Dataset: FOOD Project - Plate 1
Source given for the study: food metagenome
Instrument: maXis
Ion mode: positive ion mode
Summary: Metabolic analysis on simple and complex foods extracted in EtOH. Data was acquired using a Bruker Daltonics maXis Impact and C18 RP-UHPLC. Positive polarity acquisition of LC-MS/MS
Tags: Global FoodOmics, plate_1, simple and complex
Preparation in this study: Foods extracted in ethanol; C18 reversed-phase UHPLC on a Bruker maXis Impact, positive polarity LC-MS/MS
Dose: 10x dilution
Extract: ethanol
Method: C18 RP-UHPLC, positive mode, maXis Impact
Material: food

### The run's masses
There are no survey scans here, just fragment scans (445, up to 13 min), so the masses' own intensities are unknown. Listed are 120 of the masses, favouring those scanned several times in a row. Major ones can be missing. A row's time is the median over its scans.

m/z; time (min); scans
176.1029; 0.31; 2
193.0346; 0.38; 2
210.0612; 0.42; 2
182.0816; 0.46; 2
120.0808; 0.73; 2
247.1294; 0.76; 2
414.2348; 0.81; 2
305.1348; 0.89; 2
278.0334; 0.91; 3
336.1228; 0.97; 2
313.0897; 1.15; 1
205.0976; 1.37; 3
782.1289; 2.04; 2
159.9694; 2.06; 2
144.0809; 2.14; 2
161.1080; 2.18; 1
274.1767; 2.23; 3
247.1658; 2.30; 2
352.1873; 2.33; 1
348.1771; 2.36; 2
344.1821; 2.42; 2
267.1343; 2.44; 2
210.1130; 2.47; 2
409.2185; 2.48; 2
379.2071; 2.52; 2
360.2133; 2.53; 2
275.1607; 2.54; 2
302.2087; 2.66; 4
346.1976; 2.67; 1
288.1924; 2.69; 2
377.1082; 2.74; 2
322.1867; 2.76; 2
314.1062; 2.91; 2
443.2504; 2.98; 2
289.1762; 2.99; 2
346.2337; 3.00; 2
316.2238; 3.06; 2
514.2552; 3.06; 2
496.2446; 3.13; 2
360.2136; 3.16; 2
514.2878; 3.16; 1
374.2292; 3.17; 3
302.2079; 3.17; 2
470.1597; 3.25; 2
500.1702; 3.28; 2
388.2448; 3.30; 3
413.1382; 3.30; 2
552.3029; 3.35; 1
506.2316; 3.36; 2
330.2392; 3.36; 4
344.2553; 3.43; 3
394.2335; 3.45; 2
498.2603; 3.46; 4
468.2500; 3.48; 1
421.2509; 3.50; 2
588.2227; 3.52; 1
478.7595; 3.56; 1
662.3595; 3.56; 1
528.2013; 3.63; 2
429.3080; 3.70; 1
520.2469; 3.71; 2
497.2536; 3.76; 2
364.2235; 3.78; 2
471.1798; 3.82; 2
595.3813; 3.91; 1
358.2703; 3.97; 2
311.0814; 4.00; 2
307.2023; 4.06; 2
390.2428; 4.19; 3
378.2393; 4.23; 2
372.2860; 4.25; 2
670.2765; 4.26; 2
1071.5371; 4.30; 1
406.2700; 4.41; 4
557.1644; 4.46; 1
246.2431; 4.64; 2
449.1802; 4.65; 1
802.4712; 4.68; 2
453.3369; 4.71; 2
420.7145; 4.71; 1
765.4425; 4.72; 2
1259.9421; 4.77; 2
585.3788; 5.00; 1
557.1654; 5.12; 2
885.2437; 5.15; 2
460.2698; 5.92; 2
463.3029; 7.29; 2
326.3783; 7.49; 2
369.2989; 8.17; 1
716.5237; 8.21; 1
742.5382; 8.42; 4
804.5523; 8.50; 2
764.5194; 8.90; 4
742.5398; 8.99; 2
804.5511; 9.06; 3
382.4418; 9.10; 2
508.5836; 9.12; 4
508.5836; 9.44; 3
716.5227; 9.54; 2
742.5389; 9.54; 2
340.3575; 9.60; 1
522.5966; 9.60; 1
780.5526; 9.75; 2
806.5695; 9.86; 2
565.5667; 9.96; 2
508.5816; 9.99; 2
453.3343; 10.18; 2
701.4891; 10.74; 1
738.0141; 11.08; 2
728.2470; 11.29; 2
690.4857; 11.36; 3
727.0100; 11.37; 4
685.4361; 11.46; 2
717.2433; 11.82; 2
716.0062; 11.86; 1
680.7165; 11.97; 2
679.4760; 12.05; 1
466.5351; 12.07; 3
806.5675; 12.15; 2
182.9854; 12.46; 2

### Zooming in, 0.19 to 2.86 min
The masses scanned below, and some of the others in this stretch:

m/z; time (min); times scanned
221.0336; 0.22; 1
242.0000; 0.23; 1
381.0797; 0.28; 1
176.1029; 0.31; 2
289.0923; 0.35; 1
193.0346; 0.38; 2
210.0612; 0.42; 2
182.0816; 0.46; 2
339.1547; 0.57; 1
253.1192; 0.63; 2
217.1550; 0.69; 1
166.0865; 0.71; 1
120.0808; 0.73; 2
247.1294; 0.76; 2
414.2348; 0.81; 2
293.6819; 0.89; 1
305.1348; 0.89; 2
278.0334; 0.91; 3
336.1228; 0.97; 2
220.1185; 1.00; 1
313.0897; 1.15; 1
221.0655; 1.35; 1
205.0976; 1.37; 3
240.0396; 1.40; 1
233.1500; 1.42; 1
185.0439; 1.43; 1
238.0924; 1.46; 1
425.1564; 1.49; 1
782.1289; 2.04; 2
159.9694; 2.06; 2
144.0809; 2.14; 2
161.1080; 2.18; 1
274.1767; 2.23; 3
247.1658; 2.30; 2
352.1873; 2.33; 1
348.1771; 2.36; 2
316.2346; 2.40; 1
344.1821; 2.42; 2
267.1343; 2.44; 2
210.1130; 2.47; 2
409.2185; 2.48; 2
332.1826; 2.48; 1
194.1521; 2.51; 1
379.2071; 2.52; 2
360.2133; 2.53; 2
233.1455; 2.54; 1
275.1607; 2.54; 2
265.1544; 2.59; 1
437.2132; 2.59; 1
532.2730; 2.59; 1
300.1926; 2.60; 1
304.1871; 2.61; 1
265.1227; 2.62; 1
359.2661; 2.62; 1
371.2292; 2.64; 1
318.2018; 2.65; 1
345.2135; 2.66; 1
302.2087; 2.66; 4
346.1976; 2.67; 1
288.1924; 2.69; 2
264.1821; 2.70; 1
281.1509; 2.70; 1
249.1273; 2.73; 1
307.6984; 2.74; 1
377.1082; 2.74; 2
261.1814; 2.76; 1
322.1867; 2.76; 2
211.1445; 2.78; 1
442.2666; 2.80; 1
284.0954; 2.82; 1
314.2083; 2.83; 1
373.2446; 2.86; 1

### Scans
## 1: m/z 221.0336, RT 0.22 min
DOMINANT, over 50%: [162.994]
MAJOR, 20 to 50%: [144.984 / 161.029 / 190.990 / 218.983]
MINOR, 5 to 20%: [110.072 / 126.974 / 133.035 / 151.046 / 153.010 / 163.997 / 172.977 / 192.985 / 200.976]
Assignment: Likely calcium adduct ion: CaC7H12NO3Na+.

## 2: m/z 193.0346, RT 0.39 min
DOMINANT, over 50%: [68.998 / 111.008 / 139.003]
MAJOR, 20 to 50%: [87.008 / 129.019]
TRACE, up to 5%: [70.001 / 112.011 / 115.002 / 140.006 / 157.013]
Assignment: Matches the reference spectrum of Citric acid. Formula C6H8O7, ion [M+H]+, structure O=C(O)CC(O)(CC(=O)O)C(=O)O.

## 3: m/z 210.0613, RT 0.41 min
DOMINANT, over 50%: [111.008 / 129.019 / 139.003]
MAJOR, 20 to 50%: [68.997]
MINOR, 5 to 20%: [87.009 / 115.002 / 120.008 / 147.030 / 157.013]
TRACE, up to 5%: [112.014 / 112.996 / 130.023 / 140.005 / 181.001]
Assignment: Comes out with scan 2, and together they fit one molecule, C6H8O7, as [M+H]+ there and [M+NH4]+ here. [M+NH4]+ of C6H8O7, probably Citric acid, O=C(O)CC(O)(CC(=O)O)C(=O)O. Likely class: Carboxylic acids and derivatives.
Possible structures for C6H8O7 [M+NH4]+ (probability):
- 0.79 Citric acid, O=C(O)CC(O)(CC(=O)O)C(=O)O
- 0.21 other

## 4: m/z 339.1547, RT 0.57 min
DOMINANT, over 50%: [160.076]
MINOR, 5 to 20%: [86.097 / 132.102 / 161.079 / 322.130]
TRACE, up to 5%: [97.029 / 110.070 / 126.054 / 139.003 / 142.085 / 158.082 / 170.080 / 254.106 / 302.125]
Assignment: Likely formula C16H22N2O6 ([M+H]+, ion C16H23N2O6+).
Possible structures for C16H22N2O6 [M+H]+ (probability):
- 0.08 OCC1OC(NCCc2c[nH]c3ccc(O)cc23)C(O)C(O)C1O (in silico)
- 0.06 O=CC(NCCc1c[nH]c2ccc(O)cc12)C(O)C(O)C(O)CO (in silico)
- 0.03 Desoxyfructo-serotonin, O=C(CNCCc1c[nH]c2ccc(O)cc12)C(O)C(O)C(O)CO
- 0.83 other

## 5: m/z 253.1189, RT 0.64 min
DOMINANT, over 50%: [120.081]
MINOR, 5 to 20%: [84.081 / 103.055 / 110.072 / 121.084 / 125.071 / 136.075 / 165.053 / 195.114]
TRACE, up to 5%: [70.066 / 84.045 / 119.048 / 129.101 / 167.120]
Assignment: Likely formula C12H16N2O4 ([M+H]+, ion C12H17N2O4+).

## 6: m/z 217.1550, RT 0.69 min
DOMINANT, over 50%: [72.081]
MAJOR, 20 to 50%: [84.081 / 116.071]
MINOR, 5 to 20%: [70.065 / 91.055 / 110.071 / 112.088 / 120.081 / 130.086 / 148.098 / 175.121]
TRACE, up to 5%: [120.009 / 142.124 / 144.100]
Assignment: Likely formula C10H20N2O3 ([M+H]+, ion C10H21N2O3+). Likely class: Carboxylic acids and derivatives.
Possible structures for C10H20N2O3 [M+H]+ (probability):
- 0.16 Valylvaline, CC(C)C(N)C(=O)NC(C(=O)O)C(C)C
- 0.84 other

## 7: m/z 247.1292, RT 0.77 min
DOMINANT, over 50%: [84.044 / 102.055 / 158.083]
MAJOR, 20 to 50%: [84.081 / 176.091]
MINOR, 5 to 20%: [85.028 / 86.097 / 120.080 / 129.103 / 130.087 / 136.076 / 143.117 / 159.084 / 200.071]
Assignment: Likely formula C10H18N2O5 ([M+H]+, ion C10H19N2O5+). Likely class: Carboxylic acids and derivatives.
Possible structures for C10H18N2O5 [M+H]+ (probability):
- 0.28 CCOC(=O)C(CCC(=O)O)NC(=O)C(C)N
- 0.72 other

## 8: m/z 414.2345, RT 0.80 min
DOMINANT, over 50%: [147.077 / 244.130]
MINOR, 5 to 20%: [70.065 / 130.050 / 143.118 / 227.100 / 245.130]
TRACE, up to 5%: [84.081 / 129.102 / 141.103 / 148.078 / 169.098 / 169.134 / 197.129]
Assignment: Likely formula C18H31N5O6 ([M+H]+, ion C18H32N5O6+). Likely class: Polypeptides.
Possible structures for C18H31N5O6 [M+H]+ (probability):
- 0.06 CC(C)CC(NC(=O)CN)C(=O)N1CCCC1C(=O)NC(CCC(N)=O)C(=O)O (in silico)
- 0.05 CCC(C)C(NC(=O)CN)C(=O)N1CCCC1C(=O)NC(CCC(N)=O)C(=O)O (in silico)
- 0.89 other

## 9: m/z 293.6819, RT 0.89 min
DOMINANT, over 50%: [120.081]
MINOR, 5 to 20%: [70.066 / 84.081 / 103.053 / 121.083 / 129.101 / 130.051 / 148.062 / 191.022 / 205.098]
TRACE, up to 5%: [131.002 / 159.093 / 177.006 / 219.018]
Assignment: By mass alone: 84.081 C5H10N+.

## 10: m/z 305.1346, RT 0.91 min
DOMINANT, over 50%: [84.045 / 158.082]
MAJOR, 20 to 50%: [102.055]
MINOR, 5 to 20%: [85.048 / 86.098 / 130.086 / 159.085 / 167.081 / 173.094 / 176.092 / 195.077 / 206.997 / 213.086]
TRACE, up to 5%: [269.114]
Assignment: Likely formula C12H20N2O7 ([M+H]+, ion C12H21N2O7+). Likely class: Carboxylic acids and derivatives.
Possible structures for C12H20N2O7 [M+H]+ (probability):
- 0.18 CCOC(=O)C(CCC(=O)O)NC(=O)C(N)CCC(=O)O (in silico)
- 0.82 other

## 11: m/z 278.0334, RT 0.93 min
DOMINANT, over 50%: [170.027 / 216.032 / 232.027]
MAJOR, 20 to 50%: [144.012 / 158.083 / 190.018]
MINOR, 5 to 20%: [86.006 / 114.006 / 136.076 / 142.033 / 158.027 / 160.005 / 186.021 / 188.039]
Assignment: Neutral losses: CH2O2 to 232.027. Ion formula probably C9H12NO7S+.

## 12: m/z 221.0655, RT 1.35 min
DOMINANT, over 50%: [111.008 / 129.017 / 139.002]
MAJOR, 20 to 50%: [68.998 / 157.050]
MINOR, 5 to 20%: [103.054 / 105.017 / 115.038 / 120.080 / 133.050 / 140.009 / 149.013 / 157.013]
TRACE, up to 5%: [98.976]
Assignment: Likely formula C8H12O7 ([M+H]+, ion C8H13O7+). Likely class: Carboxylic acids and derivatives.
Possible structures for C8H12O7 [M+H]+ (probability):
- 0.40 2-(2-ethoxy-2-oxoethyl)-2-hydroxybutanedioic acid, CCOC(=O)CC(O)(CC(=O)O)C(=O)O
- 0.04 Citronensauredimethylester, COC(=O)CC(O)(CC(=O)OC)C(=O)O
- 0.03 3-ethoxycarbonyl-3-hydroxypentanedioic acid, CCOC(=O)C(O)(CC(=O)O)CC(=O)O
- 0.53 other

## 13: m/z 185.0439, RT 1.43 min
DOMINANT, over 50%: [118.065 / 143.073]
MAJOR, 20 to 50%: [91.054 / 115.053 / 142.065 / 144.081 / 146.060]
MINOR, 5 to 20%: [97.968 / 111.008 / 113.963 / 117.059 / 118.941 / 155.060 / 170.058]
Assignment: By mass alone: 118.065 C8H8N+, 111.008 C5H3O3+.

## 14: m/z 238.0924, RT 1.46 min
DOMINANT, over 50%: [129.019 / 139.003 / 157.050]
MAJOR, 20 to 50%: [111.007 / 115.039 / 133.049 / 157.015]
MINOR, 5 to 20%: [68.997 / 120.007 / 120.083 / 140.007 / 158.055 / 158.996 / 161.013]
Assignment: By mass alone: 115.039 C5H7O3+.

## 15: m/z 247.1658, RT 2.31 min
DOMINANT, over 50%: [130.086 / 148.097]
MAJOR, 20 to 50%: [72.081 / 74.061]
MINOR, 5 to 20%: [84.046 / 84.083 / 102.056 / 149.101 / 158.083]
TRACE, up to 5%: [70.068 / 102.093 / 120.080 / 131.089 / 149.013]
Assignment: [M+H]+ of C11H22N2O4; a weak lead is CCOC(=O)C(NC(=O)C(N)C(C)C)C(C)O or something close to it. Likely class: Carboxylic acids and derivatives.
Possible structures for C11H22N2O4 [M+H]+ (probability):
- 0.42 CCOC(=O)C(NC(=O)C(N)C(C)C)C(C)O
- 0.58 other

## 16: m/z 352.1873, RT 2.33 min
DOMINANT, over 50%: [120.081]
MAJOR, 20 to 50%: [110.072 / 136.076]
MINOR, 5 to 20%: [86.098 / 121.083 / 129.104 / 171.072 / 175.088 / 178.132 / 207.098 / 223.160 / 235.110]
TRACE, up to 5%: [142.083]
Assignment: [M+H]+ of C17H25N3O5; a weak lead is Phe-Ser-Val, CC(C)C(NC(=O)C(CO)NC(=O)C(N)Cc1ccccc1)C(=O)O or something close to it.

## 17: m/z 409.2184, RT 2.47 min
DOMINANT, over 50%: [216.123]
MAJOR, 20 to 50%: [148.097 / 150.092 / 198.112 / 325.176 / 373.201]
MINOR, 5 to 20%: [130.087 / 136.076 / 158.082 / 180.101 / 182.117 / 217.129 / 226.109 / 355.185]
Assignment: Likely formula C17H32N2O9 ([M+H]+, ion C17H33N2O9+).

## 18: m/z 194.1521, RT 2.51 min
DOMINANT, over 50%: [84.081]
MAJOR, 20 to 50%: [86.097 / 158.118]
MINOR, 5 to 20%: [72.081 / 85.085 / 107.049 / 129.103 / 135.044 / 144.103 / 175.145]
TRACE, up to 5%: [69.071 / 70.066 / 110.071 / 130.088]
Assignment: By mass alone: 107.049 C7H7O+, 86.097 C5H12N+, 84.081 C5H10N+, 72.081 C4H10N+. Often a marker: 86.097 (leucine or isoleucine immonium), 84.081 (lysine or pipecolate immonium); isomers are possible.

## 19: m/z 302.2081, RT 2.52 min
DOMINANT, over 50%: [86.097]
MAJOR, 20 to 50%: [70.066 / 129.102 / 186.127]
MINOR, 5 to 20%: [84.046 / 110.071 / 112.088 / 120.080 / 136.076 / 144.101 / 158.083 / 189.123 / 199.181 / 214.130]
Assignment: Likely formula C14H27N3O4 ([M+H]+, ion C14H28N3O4+). A better scan would help confirm this.

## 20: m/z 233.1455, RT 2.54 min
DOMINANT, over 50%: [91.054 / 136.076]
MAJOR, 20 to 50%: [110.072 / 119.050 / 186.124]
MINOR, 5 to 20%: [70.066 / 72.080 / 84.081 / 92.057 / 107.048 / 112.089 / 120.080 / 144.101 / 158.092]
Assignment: Unassigned.

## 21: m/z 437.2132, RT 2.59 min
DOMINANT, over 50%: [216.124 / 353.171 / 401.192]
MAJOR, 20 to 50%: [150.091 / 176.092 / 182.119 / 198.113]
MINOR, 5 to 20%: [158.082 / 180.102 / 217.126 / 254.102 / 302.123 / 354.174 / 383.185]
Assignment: Neutral losses: 2 H2O to 401.192.

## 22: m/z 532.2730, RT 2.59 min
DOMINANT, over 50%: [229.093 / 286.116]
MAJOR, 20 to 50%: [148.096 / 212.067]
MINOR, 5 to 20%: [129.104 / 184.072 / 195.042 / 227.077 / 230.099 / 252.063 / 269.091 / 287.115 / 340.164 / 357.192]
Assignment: Unassigned.

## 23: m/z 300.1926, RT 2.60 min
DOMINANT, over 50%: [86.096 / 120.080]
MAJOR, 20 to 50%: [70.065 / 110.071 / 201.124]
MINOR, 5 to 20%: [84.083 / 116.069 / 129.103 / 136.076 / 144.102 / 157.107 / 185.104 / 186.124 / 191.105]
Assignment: Ion formula probably C14H26N3O4+. A better scan would help confirm this.
Possible structures for C14H25N3O4 [M+H]+ (probability):
- 0.15 Ala-Pro-Ile, CCC(C)C(NC(=O)C1CCCN1C(=O)C(C)N)C(=O)O
- 0.10 Ala-Pro-Leu, CC(C)CC(NC(=O)C1CCCN1C(=O)C(C)N)C(=O)O
- 0.03 CCC(C)C(NC(=O)C1CCCN1C(=O)CNC)C(=O)O (in silico)
- 0.72 other

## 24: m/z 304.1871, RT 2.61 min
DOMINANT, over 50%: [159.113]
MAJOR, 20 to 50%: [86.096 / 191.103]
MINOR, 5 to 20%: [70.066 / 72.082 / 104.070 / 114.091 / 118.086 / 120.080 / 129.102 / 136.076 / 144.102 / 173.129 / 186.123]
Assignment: Likely formula C13H25N3O5 ([M+H]+, ion C13H26N3O5+).

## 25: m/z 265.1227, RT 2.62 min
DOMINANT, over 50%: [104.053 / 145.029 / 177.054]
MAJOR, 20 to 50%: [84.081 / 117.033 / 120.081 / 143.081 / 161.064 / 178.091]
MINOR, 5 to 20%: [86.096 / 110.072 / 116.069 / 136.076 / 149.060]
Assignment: Ion formula probably C10H21N2O4S+. A better scan would help confirm this.
Possible structures for C10H20N2O4S [M+H]+ (probability):
- 0.13 CCOC(=O)C(CCSC)NC(=O)C(N)CO (in silico)
- 0.87 other

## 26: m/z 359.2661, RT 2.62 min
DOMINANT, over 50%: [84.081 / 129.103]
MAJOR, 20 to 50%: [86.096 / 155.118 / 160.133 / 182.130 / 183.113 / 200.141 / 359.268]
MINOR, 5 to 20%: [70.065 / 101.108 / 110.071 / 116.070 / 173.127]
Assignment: By mass alone: 160.133 C8H18NO2+, 155.118 C8H15N2O+, 129.103 C6H13N2O+, 86.096 C5H12N+, 84.081 C5H10N+. Often a marker: 86.096 (leucine or isoleucine immonium), 84.081 (lysine or pipecolate immonium); isomers are possible. Formula candidates: C17H35N4O4+ 0.55. If right, neutral C17H34N4O4, [M+H]+.

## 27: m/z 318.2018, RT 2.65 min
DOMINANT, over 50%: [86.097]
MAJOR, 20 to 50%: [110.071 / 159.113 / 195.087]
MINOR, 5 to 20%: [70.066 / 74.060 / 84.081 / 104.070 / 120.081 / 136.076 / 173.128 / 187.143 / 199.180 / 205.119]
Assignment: By mass alone: 159.113 C7H15N2O2+, 120.081 C8H10N+, 110.071 C5H8N3+, 104.070 C4H10NO2+, 86.097 C5H12N+. Often a marker: 120.081 (phenylalanine immonium), 110.071 (histidine immonium), 86.097 (leucine or isoleucine immonium); isomers are possible.

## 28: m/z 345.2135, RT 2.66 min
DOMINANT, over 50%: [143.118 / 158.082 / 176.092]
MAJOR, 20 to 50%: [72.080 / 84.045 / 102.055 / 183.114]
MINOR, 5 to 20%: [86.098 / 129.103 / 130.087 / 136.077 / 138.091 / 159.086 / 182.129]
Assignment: Ion formula probably C15H29N4O5+. This ion alone may not settle the call.

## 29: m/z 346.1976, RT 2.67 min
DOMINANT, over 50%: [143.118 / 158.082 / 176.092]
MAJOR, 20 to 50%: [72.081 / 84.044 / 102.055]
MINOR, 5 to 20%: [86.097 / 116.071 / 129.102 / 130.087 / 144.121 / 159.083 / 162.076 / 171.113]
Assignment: Neutral losses: C8H13NO5 to 143.118. Likely formula C15H27N3O6 ([M+H]+, ion C15H28N3O6+).
Possible structures for C15H27N3O6 [M+H]+ (probability):
- 0.14 CCOC(=O)C(CCC(=O)O)NC(=O)C(NC(=O)C(C)N)C(C)C (in silico)
- 0.86 other

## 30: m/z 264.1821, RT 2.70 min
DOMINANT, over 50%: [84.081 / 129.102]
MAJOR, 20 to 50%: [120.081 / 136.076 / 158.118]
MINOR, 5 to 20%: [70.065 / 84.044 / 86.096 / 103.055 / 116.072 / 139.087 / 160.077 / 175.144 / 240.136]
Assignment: By mass alone: 158.118 C8H16NO2+, 139.087 C7H11N2O+, 129.102 C6H13N2O+, 86.096 C5H12N+, 84.081 C5H10N+. Often a marker: 84.081 (lysine or pipecolate immonium); isomers are possible.

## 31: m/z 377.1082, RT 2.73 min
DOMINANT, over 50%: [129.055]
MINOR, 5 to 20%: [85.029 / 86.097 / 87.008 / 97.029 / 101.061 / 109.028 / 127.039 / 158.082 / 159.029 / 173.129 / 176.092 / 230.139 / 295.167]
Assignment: [M+H]+ of C15H20O11; a weak lead is Furaneol 4-(6-malonylglucoside), CC1=C(OC2OC(COC(=O)CC(=O)O)C(O)C(O)C2O)C(=O)C(C)O1 or something close to it.

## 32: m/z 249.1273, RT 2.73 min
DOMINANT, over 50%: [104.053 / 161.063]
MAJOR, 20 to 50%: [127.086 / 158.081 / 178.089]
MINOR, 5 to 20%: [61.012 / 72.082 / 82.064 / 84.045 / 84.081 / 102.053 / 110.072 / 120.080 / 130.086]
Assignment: Likely formula C10H20N2O3S ([M+H]+, ion C10H21N2O3S+). Likely class: Carboxylic acids and derivatives.

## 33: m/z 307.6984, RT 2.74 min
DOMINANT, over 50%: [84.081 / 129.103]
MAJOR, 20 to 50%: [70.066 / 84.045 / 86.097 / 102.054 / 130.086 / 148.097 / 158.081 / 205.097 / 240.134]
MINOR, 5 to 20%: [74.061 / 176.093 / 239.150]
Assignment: By mass alone: 84.081 C5H10N+, 84.045 C4H6NO+, 70.066 C4H8N+. Often a marker: 84.081 (lysine or pipecolate immonium), 84.045 (glutamate or glutamine fragment), 70.066 (proline immonium); isomers are possible.

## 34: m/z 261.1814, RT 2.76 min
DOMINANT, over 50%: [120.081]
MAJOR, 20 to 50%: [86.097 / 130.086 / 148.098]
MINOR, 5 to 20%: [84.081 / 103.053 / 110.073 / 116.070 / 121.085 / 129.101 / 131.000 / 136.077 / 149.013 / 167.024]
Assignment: Likely formula C12H24N2O4 ([M+H]+, ion C12H25N2O4+). Likely class: Carboxylic acids and derivatives. A better scan would help confirm this.
Possible structures for C12H24N2O4 [M+H]+ (probability):
- 0.10 CCC(C)C(N)C(=O)NC(C(=O)O)C(O)C(C)C (in silico)
- 0.90 other

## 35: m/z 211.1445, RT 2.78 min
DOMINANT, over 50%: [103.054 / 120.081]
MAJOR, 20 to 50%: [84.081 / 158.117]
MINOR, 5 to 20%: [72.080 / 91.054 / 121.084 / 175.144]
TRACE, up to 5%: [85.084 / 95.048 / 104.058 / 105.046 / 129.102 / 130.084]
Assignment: Neutral losses: C3H9NO2 to 120.081. Ion formula probably C11H19N2O2+. This ion alone may not settle the call.

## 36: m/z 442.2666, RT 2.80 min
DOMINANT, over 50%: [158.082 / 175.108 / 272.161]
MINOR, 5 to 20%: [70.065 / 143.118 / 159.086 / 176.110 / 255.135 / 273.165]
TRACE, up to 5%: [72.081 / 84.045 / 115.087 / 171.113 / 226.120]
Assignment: Ion formula probably C20H36N5O6+. This spectrum alone may not be enough to confirm it.

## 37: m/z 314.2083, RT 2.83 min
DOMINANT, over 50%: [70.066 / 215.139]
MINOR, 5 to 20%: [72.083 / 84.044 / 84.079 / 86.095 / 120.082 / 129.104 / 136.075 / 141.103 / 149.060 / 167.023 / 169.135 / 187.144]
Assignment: Ion formula probably C15H28N3O4+. This ion alone may not settle the call.

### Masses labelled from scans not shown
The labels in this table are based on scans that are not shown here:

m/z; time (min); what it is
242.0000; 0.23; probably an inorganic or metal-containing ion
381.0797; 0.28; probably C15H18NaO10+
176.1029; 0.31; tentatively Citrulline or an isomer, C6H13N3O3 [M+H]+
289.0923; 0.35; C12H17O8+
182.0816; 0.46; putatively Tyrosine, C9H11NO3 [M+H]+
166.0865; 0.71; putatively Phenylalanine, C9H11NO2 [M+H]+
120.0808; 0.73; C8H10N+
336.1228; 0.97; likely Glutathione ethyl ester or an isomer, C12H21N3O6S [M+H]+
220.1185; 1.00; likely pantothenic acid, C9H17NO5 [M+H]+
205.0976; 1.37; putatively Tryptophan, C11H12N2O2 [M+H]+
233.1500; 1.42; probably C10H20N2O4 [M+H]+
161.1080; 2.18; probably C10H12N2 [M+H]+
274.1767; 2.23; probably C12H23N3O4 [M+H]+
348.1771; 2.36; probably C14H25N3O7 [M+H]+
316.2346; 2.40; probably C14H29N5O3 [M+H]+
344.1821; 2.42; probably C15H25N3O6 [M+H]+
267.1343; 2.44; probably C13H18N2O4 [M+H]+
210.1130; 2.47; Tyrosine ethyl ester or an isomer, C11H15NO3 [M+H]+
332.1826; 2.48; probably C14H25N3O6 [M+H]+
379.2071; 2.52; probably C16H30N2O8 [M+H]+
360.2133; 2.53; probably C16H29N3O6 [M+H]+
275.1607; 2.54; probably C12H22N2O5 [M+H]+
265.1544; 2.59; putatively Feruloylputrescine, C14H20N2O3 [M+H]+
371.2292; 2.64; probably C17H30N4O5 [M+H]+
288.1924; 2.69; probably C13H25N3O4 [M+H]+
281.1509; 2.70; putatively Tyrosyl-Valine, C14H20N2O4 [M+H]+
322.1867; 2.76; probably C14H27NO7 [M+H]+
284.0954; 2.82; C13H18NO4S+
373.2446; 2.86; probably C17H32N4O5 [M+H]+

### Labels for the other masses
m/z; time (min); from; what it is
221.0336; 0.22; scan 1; probably a calcium adduct ion
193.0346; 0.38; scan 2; putatively Citric acid, C6H8O7 [M+H]+
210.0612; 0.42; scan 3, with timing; probably [M+NH4]+ of the molecule that gives 193.0346 (putatively Citric acid)
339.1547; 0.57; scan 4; probably C16H22N2O6 [M+H]+
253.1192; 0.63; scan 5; probably C12H16N2O4 [M+H]+
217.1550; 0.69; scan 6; probably C10H20N2O3 [M+H]+
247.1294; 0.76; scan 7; probably C10H18N2O5 [M+H]+
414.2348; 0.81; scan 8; probably C18H31N5O6 [M+H]+
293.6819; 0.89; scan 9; unknown
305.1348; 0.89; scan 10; probably C12H20N2O7 [M+H]+
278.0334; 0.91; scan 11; tentatively C9H12NO7S+
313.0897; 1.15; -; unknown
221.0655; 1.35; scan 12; probably C8H12O7 [M+H]+
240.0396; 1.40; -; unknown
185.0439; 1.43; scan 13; unknown
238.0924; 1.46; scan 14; unknown
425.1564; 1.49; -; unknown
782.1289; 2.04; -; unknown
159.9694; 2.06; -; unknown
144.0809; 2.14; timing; probably [M+H-NH3]+ of the molecule that gives 161.1080 (C10H12N2)
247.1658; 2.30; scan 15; tentatively CCOC(=O)C(NC(=O)C(N)C(C)C)C(C)O or an isomer, C11H22N2O4 [M+H]+
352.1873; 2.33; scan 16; tentatively Phe-Ser-Val or an isomer, C17H25N3O5 [M+H]+
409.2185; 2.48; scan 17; probably C17H32N2O9 [M+H]+
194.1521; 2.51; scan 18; unknown
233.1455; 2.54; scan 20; unknown
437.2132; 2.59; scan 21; unknown
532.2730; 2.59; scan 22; unknown
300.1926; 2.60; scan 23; tentatively C14H26N3O4+
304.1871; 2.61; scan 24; probably C13H25N3O5 [M+H]+
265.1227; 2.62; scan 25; tentatively C10H21N2O4S+
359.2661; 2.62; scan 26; unknown
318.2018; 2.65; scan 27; unknown
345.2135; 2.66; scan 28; tentatively C15H29N4O5+
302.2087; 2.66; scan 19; probably C14H27N3O4 [M+H]+
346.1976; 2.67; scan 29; probably C15H27N3O6 [M+H]+
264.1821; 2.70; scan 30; unknown
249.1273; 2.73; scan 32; probably C10H20N2O3S [M+H]+
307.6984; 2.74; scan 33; unknown
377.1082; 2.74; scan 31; tentatively Furaneol 4-(6-malonylglucoside) or an isomer, C15H20O11 [M+H]+
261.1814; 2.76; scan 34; probably C12H24N2O4 [M+H]+
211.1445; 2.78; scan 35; tentatively C11H19N2O2+
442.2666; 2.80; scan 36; tentatively C20H36N5O6+
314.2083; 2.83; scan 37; tentatively C15H28N3O4+

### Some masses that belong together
- At 0.38 min, 2 masses probably come from one molecule, putatively Citric acid (C6H8O7): 193.0346 [M+H]+ and 210.0612 [M+NH4]+.
- At 2.18 min, 2 masses probably come from one molecule, C10H12N2: 161.1080 [M+H]+ and 144.0809 [M+H-NH3]+.